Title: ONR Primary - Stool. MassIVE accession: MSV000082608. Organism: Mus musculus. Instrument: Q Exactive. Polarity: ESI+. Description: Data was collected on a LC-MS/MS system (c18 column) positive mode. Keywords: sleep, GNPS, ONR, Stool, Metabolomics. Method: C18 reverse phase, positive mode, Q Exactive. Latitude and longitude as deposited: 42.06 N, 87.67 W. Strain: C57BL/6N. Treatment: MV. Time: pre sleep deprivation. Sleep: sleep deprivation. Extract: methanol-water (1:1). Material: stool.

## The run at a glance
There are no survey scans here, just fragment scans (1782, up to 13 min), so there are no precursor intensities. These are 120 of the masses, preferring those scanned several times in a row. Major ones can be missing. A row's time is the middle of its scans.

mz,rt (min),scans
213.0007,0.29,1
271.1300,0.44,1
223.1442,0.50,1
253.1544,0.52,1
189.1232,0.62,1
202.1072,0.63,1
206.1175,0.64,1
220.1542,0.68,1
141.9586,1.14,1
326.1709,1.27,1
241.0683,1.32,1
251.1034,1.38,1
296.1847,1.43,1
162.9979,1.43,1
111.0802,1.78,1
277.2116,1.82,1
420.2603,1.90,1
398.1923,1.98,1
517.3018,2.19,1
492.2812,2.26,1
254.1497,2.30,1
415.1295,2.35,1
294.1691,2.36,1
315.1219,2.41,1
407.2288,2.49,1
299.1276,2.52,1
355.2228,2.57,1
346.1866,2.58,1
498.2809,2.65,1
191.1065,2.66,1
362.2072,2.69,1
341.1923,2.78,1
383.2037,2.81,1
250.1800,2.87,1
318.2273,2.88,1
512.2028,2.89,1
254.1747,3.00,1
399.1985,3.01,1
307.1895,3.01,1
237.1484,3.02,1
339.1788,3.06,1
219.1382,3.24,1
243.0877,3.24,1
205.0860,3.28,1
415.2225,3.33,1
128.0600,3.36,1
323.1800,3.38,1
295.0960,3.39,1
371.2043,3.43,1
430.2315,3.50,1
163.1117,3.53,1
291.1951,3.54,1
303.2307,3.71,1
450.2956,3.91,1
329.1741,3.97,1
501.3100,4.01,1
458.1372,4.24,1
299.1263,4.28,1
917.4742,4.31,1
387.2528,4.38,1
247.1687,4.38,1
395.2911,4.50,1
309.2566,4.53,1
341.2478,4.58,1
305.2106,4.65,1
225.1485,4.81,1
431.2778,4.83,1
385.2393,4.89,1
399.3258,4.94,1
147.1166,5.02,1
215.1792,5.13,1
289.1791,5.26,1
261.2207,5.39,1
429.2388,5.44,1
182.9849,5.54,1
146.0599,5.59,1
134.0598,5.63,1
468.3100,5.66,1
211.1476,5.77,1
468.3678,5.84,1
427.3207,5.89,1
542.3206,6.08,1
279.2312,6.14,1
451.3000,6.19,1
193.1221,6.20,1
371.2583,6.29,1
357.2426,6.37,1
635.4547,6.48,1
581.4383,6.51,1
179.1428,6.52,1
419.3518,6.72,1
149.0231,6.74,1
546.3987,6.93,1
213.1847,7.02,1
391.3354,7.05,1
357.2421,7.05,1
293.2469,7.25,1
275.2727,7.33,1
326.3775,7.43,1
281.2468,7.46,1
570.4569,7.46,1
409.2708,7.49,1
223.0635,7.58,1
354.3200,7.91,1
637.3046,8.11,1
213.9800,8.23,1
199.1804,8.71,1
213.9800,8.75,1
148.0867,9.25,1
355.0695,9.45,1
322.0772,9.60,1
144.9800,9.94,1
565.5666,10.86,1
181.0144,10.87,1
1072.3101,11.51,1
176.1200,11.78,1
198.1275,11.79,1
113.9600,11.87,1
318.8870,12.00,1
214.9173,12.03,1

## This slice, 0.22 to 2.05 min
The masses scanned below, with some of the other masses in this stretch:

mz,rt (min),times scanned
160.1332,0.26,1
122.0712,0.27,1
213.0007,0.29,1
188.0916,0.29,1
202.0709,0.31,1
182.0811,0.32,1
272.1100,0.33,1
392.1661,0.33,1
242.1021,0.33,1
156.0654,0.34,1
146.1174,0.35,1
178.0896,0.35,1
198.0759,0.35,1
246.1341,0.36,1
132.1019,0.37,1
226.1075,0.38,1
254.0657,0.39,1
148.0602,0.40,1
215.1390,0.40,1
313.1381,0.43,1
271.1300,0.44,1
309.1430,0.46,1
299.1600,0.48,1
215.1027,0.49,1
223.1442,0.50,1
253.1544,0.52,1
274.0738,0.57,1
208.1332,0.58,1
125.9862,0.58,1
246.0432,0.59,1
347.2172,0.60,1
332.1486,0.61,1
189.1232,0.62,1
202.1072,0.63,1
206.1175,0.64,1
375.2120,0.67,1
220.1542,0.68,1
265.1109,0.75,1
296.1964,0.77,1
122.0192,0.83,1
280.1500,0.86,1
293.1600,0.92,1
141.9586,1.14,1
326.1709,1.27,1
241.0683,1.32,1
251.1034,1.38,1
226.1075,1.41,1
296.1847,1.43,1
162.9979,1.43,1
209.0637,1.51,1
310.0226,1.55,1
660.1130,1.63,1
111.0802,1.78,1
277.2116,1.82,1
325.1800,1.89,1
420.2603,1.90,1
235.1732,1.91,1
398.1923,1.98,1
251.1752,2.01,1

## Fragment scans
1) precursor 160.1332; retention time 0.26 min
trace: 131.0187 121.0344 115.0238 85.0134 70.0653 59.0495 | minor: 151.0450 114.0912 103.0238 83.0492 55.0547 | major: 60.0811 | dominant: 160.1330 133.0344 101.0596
The ion is C8H18NO2+. (p = 1.00).
Peaks: 55.0547 C4H7+; 59.0495 C3H7O+; 60.0811 C3H10N+; 70.0653 C4H8N+ (loss of C4H10O2); 83.0492 C5H7O+; 101.0596 C5H9O2+ (loss of C3H9N); 114.0912 C6H12NO+ (loss of C2H6O); 160.1330 C8H18NO2+ precursor

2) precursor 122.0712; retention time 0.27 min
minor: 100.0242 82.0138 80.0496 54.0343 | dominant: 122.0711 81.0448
The ion is C6H8N3+. (p = 1.00).
Peaks: 54.0343 C3H4N+ (loss of C3H4N2); 80.0496 C5H6N+ (loss of CH2N2); 81.0448 C4H5N2+ (loss of C2H3N); 122.0711 C6H8N3+ precursor

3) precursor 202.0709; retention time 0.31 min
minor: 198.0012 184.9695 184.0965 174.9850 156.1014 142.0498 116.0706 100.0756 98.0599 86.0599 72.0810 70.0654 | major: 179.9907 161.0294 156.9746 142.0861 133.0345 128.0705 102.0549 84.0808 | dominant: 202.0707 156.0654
The ion is C8H12NO5+. (p = 0.99).
Peaks: 70.0654 C4H8N+; 72.0810 C4H10N+; 84.0808 C5H10N+; 86.0599 C4H8NO+; 98.0599 C5H8NO+; 100.0756 C5H10NO+; 102.0549 C4H8NO2+; 116.0706 C5H10NO2+ (loss of C3H2O3); 128.0705 C6H10NO2+ (loss of C2H2O3); 142.0498 C6H8NO3+ (loss of C2H4O2); 156.0654 C7H10NO3+ (loss of CH2O2); 202.0707 C8H12NO5+ precursor

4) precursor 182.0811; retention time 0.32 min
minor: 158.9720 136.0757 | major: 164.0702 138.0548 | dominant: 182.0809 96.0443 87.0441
The ion is C9H12NO3+. (p = 1.00).
Peaks: 87.0441 C4H7O2+ (loss of C5H5NO); 96.0443 C5H6NO+ (loss of C4H6O2); 136.0757 C8H10NO+ (loss of CH2O2); 138.0548 C7H8NO2+ (loss of C2H4O); 164.0702 C9H10NO2+ (loss of H2O); 182.0809 C9H12NO3+ precursor

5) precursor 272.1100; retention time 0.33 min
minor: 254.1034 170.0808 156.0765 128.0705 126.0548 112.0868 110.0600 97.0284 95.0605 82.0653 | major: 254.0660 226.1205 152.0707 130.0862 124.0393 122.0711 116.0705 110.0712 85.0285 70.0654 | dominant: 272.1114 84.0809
The ion is C10H19NNaO6+. Another ion of the same compound would help confirm this. (p = 0.96).
Peaks: 70.0654 C4H8N+; 82.0653 C5H8N+; 84.0809 C5H10N+; 85.0285 C4H5O2+; 97.0284 C5H5O2+; 110.0600 C6H8NO+; 116.0705 C5H10NO2+; 124.0393 C6H6NO2+; 126.0548 C6H8NO2+; 128.0705 C6H10NO2+; 130.0862 C6H12NO2+; 152.0707 C8H10NO2+; 170.0808 C8H12NO3+; 272.1114 C10H19NNaO6+ precursor

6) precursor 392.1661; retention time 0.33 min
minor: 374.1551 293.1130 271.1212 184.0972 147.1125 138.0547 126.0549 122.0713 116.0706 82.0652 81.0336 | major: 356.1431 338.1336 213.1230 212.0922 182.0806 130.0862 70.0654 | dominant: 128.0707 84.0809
Level 4: C15H25N3O9 | [M+H]+.
Peaks: 70.0654 C4H8N+; 81.0336 C5H5O+; 82.0652 C5H8N+; 84.0809 C5H10N+; 116.0706 C5H10NO2+; 122.0713 C6H8N3+; 126.0549 C6H8NO2+; 128.0707 C6H10NO2+; 130.0862 C6H12NO2+; 138.0547 C7H8NO2+; 147.1125 C6H15N2O2+; 182.0806 C9H12NO3+; 184.0972 C9H14NO3+; 212.0922 C10H14NO4+; 213.1230 C10H17N2O3+; 293.1130 C14H17N2O5+; 338.1336 C15H20N3O6+ (loss of 3 H2O); 374.1551 C15H24N3O8+ (loss of H2O)

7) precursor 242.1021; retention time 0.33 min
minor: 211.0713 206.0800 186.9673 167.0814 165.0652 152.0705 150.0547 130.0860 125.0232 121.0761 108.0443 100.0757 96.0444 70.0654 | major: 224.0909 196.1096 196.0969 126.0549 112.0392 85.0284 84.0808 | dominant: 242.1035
The ion is C11H16NO5+. (p = 1.00).
Peaks: 70.0654 C4H8N+; 84.0808 C5H10N+; 85.0284 C4H5O2+; 96.0444 C5H6NO+; 100.0757 C5H10NO+; 108.0443 C6H6NO+; 112.0392 C5H6NO2+; 125.0232 C6H5O3+; 126.0549 C6H8NO2+; 130.0860 C6H12NO2+; 150.0547 C8H8NO2+ (loss of C3H8O3); 152.0705 C8H10NO2+ (loss of C3H6O3); 196.0969 C10H14NO3+ (loss of CH2O2); 224.0909 C11H14NO4+ (loss of H2O); 242.1035 C11H16NO5+ precursor

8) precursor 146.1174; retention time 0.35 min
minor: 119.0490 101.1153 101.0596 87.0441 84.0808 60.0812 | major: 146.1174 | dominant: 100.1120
The ion is C7H16NO2+. (p = 1.00).
Peaks: 60.0812 C3H10N+ (loss of C4H6O2); 84.0808 C5H10N+ (loss of C2H6O2); 87.0441 C4H7O2+ (loss of C3H9N); 100.1120 C6H14N+ (loss of CH2O2); 101.0596 C5H9O2+ (loss of C2H7N); 146.1174 C7H16NO2+ precursor

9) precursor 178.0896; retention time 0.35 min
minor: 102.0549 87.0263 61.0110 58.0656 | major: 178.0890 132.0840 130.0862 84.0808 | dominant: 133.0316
Ion C7H16NO2S+, likely [M+H]+ of C7H15NO2S; structure open. (p = 1.00). Likely class: Carboxylic acids and derivatives.
Peaks: 58.0656 C3H8N+; 61.0110 C2H5S+; 84.0808 C5H10N+ (loss of C2H6O2S); 87.0263 C4H7S+ (loss of C3H9NO2); 102.0549 C4H8NO2+ (loss of C3H8S); 130.0862 C6H12NO2+ (loss of CH4S); 132.0840 C6H14NS+ (loss of CH2O2); 133.0316 C5H9O2S+ (loss of C2H7N); 178.0890 C7H16NO2S+ precursor
Possible structures for C7H15NO2S [M+H]+ (probability): 2-(dimethylamino)-4-methylsulfanylbutanoic acid, CSCCC(C(=O)O)N(C)C: 0.35; 2-(ethylamino)-4-methylsulfanylbutanoic acid, CCNC(CCSC)C(=O)O: 0.06; not listed: 0.59

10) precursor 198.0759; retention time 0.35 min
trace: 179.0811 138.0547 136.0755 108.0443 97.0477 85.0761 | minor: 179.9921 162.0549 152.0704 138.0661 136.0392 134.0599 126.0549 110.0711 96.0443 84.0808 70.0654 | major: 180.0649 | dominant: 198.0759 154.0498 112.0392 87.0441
The ion is C9H12NO4+. (p = 0.99).
Peaks: 70.0654 C4H8N+; 84.0808 C5H10N+; 87.0441 C4H7O2+; 96.0443 C5H6NO+; 108.0443 C6H6NO+ (loss of C3H6O3); 112.0392 C5H6NO2+ (loss of C4H6O2); 126.0549 C6H8NO2+ (loss of C3H4O2); 134.0599 C8H8NO+ (loss of CH2O2 + H2O); 136.0392 C7H6NO2+ (loss of C2H6O2); 136.0755 C8H10NO+ (loss of CH2O3); 138.0547 C7H8NO2+ (loss of C2H4O2); 152.0704 C8H10NO2+ (loss of CH2O2); 154.0498 C7H8NO3+ (loss of C2H4O); 162.0549 C9H8NO2+ (loss of 2 H2O); 180.0649 C9H10NO3+ (loss of H2O); 198.0759 C9H12NO4+ precursor

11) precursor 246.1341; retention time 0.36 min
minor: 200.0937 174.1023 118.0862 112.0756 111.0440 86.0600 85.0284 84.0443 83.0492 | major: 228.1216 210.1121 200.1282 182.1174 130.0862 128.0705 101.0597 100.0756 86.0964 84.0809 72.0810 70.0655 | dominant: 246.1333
Ion C11H20NO5+, likely [M+H]+ of C11H19NO5; structure open. (p = 0.93).
Peaks: 70.0655 C4H8N+; 72.0810 C4H10N+; 83.0492 C5H7O+; 84.0443 C4H6NO+; 84.0809 C5H10N+; 85.0284 C4H5O2+; 86.0600 C4H8NO+; 86.0964 C5H12N+; 100.0756 C5H10NO+; 101.0597 C5H9O2+; 111.0440 C6H7O2+; 112.0756 C6H10NO+; 118.0862 C5H12NO2+; 128.0705 C6H10NO2+; 130.0862 C6H12NO2+; 182.1174 C10H16NO2+ (loss of CH2O2 + H2O); 200.1282 C10H18NO3+ (loss of CH2O2); 210.1121 C11H16NO3+ (loss of 2 H2O); 246.1333 C11H20NO5+ precursor

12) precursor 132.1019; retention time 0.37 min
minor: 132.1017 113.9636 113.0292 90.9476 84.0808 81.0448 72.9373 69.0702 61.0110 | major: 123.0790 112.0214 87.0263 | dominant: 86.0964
Ion C6H14NO2+, likely [M+H]+ of C6H13NO2; structure open. (p = 0.98). Likely class: Carboxylic acids and derivatives.
Peaks: 69.0702 C5H9+ (loss of CH5NO2); 84.0808 C5H10N+ (loss of CH4O2); 86.0964 C5H12N+ (loss of CH2O2); 132.1017 C6H14NO2+ precursor
Possible structures for C6H13NO2 [M+H]+ (probability): Leucine, CC(C)CC(N)C(=O)O: 0.29; Isoleucine, CCC(C)C(N)C(=O)O: 0.13; Norleucine, CCCCC(N)C(=O)O: 0.03; not listed: 0.55

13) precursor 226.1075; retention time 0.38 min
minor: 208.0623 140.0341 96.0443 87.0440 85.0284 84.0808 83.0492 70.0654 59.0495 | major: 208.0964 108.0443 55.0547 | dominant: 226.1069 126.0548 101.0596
Ion C11H16NO4+, likely [M+H]+ of C11H15NO4; structure open. (p = 0.85).
Peaks: 55.0547 C4H7+; 59.0495 C3H7O+; 70.0654 C4H8N+; 83.0492 C5H7O+; 84.0808 C5H10N+; 85.0284 C4H5O2+; 87.0440 C4H7O2+; 96.0443 C5H6NO+; 101.0596 C5H9O2+; 108.0443 C6H6NO+; 126.0548 C6H8NO2+; 140.0341 C6H6NO3+ (loss of C5H10O); 208.0964 C11H14NO3+ (loss of H2O); 226.1069 C11H16NO4+ precursor

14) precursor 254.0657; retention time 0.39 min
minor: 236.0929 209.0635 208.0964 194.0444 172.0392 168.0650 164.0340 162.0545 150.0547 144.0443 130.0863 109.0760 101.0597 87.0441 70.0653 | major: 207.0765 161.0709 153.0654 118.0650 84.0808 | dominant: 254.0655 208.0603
The ion is C11H12NO6+. (p = 0.90).
Peaks: 70.0653 C4H8N+; 87.0441 C4H7O2+; 101.0597 C5H9O2+; 118.0650 C8H8N+; 144.0443 C9H6NO+; 150.0547 C8H8NO2+; 162.0545 C9H8NO2+ (loss of C2H4O4); 164.0340 C8H6NO3+ (loss of C3H6O3); 168.0650 C8H10NO3+ (loss of C3H2O3); 172.0392 C10H6NO2+; 194.0444 C9H8NO4+ (loss of C2H4O2); 208.0603 C10H10NO4+ (loss of CH2O2); 254.0655 C11H12NO6+ precursor

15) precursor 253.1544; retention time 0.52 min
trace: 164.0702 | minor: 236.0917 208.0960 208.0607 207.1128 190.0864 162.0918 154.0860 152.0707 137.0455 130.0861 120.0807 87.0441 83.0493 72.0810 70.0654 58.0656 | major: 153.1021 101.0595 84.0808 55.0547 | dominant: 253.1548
Ion formula probably C13H21N2O3+. (p = 0.50).
Peaks: 55.0547 C4H7+; 58.0656 C3H8N+; 70.0654 C4H8N+; 72.0810 C4H10N+; 83.0493 C5H7O+; 84.0808 C5H10N+; 87.0441 C4H7O2+; 101.0595 C5H9O2+; 120.0807 C8H10N+; 130.0861 C6H12NO2+; 152.0707 C8H10NO2+; 153.1021 C8H13N2O+; 154.0860 C8H12NO2+ (loss of C5H9NO); 162.0918 C10H12NO+ (loss of C3H9NO2); 164.0702 C9H10NO2+ (loss of C4H11NO); 190.0864 C11H12NO2+; 207.1128 C11H15N2O2+ (loss of C2H6O); 208.0960 C11H14NO3+ (loss of C2H7N); 253.1548 C13H21N2O3+ precursor
Possible structures for C13H20N2O3 [M+H]+ (probability): NCCCCNC(Cc1ccc(O)cc1)C(=O)O: 0.19; not listed: 0.81

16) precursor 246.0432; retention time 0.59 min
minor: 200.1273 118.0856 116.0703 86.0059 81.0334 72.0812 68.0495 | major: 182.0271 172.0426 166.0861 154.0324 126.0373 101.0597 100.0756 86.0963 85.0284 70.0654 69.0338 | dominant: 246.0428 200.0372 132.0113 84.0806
C9H12NO5S+ fits the precursor's mass; [M+H]+ of C9H11NO5S. Structure not assigned.
Peaks: 68.0495 C4H6N+; 69.0338 C4H5O+; 70.0654 C4H8N+; 81.0334 C5H5O+; 84.0806 C5H10N+; 85.0284 C4H5O2+; 86.0059 C3H4NS+; 100.0756 C5H10NO+; 101.0597 C5H9O2+; 116.0703 C5H10NO2+; 126.0373 C6H8NS+; 132.0113 C4H6NO2S+; 154.0324 C7H8NOS+ (loss of C2H4O4); 166.0861 C9H12NO2+ (loss of SO3); 172.0426 C7H10NO2S+ (loss of C2H2O3); 182.0271 C8H8NO2S+ (loss of CH2O2 + H2O); 200.0372 C8H10NO3S+ (loss of CH2O2); 246.0428 C9H12NO5S+ precursor

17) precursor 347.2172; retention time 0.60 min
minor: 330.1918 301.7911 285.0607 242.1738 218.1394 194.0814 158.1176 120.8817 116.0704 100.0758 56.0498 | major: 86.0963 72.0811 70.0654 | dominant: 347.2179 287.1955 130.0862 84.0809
Ion C16H31N2O6+, likely [M+H]+ of C16H30N2O6; structure open. (p = 0.71). Likely class: Carboxylic acids and derivatives.
Peaks: 56.0498 C3H6N+; 70.0654 C4H8N+; 72.0811 C4H10N+; 84.0809 C5H10N+; 86.0963 C5H12N+; 100.0758 C5H10NO+; 116.0704 C5H10NO2+; 130.0862 C6H12NO2+; 158.1176 C8H16NO2+; 218.1394 C10H20NO4+; 242.1738 C13H24NO3+; 287.1955 C14H27N2O4+ (loss of C2H4O2); 330.1918 C16H28NO6+ (loss of NH3); 347.2179 C16H31N2O6+ precursor

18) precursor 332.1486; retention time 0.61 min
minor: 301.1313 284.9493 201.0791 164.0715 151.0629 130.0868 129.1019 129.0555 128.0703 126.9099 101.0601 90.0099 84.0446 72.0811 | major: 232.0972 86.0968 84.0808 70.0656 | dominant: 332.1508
Ion formula probably C18H22NO5+. (p = 0.59).
Peaks: 70.0656 C4H8N+; 72.0811 C4H10N+; 84.0446 C4H6NO+; 84.0808 C5H10N+; 86.0968 C5H12N+; 101.0601 C5H9O2+; 128.0703 C6H10NO2+; 129.0555 C6H9O3+; 130.0868 C6H12NO2+; 151.0629 C8H9NO2+•; 164.0715 C9H10NO2+; 201.0791 C12H11NO2+•; 232.0972 C13H14NO3+; 301.1313 C17H19NO4+•; 332.1508 C18H22NO5+ precursor

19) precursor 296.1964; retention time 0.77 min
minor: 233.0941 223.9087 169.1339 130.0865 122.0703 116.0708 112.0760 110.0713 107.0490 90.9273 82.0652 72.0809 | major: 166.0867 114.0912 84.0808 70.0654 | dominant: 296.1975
Ion formula probably C15H26N3O3+. Another ion of the same compound would help confirm this. (p = 0.79).
Peaks: 70.0654 C4H8N+; 72.0809 C4H10N+; 82.0652 C5H8N+; 84.0808 C5H10N+; 107.0490 C7H7O+; 110.0713 C5H8N3+; 112.0760 C6H10NO+; 114.0912 C6H12NO+; 116.0708 C5H10NO2+; 122.0703 C6H8N3+; 130.0865 C6H12NO2+; 166.0867 C9H12NO2+; 169.1339 C9H17N2O+; 296.1975 C15H26N3O3+ precursor

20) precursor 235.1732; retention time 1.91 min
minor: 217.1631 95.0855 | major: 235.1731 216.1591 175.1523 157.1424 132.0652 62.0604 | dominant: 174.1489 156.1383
Ion C11H24NO4+, likely [M+H]+ of C11H23NO4; structure open. The selected precursor is its M+1 isotope peak. (p = 0.92)

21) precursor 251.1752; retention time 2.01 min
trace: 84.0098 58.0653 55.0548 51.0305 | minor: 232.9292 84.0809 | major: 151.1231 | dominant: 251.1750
The ion is C14H23N2O2+. (p = 0.98).
Peaks: 55.0548 C4H7+; 58.0653 C3H8N+; 84.0809 C5H10N+; 151.1231 C9H15N2+; 251.1750 C14H23N2O2+ precursor

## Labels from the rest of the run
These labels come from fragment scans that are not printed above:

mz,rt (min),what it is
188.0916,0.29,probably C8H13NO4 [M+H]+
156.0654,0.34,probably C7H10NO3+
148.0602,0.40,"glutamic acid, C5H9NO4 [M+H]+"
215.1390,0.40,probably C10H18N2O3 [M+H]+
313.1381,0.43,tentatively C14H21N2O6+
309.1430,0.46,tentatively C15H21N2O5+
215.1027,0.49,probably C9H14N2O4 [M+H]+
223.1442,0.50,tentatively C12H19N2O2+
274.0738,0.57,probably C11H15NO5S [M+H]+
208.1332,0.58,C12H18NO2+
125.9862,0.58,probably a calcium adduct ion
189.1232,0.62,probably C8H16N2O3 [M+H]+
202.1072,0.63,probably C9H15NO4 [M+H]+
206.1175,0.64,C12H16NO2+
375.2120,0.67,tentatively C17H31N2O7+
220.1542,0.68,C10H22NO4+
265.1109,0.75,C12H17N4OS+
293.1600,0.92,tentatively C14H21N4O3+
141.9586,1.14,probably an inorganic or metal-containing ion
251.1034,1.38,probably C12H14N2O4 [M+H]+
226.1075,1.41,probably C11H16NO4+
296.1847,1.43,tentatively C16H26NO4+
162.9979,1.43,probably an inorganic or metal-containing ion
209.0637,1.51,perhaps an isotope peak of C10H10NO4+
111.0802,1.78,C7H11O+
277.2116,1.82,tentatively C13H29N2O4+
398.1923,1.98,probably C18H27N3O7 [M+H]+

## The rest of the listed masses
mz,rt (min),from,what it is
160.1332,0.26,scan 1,C8H18NO2+
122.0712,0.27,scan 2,C6H8N3+
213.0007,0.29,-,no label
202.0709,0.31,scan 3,C8H12NO5+
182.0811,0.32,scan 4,C9H12NO3+
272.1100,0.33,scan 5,probably C10H19NNaO6+
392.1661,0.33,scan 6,probably C15H25N3O9 [M+H]+
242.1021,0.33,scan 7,C11H16NO5+
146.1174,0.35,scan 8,C7H16NO2+
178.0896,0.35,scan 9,probably C7H15NO2S [M+H]+
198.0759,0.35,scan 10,C9H12NO4+
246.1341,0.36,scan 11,probably C11H19NO5 [M+H]+
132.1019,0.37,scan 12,probably C6H13NO2 [M+H]+
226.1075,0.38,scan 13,probably C11H15NO4 [M+H]+
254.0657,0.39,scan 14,C11H12NO6+
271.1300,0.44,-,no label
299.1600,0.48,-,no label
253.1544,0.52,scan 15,tentatively C13H21N2O3+
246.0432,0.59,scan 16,probably C9H11NO5S [M+H]+
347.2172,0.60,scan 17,probably C16H30N2O6 [M+H]+
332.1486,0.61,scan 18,tentatively C18H22NO5+
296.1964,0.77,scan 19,tentatively C15H26N3O3+
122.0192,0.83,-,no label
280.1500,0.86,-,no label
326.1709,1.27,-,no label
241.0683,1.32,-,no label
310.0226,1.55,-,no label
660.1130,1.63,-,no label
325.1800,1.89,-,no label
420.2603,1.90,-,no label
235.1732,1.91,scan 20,perhaps an isotope peak of C11H24NO4+
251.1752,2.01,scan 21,C14H23N2O2+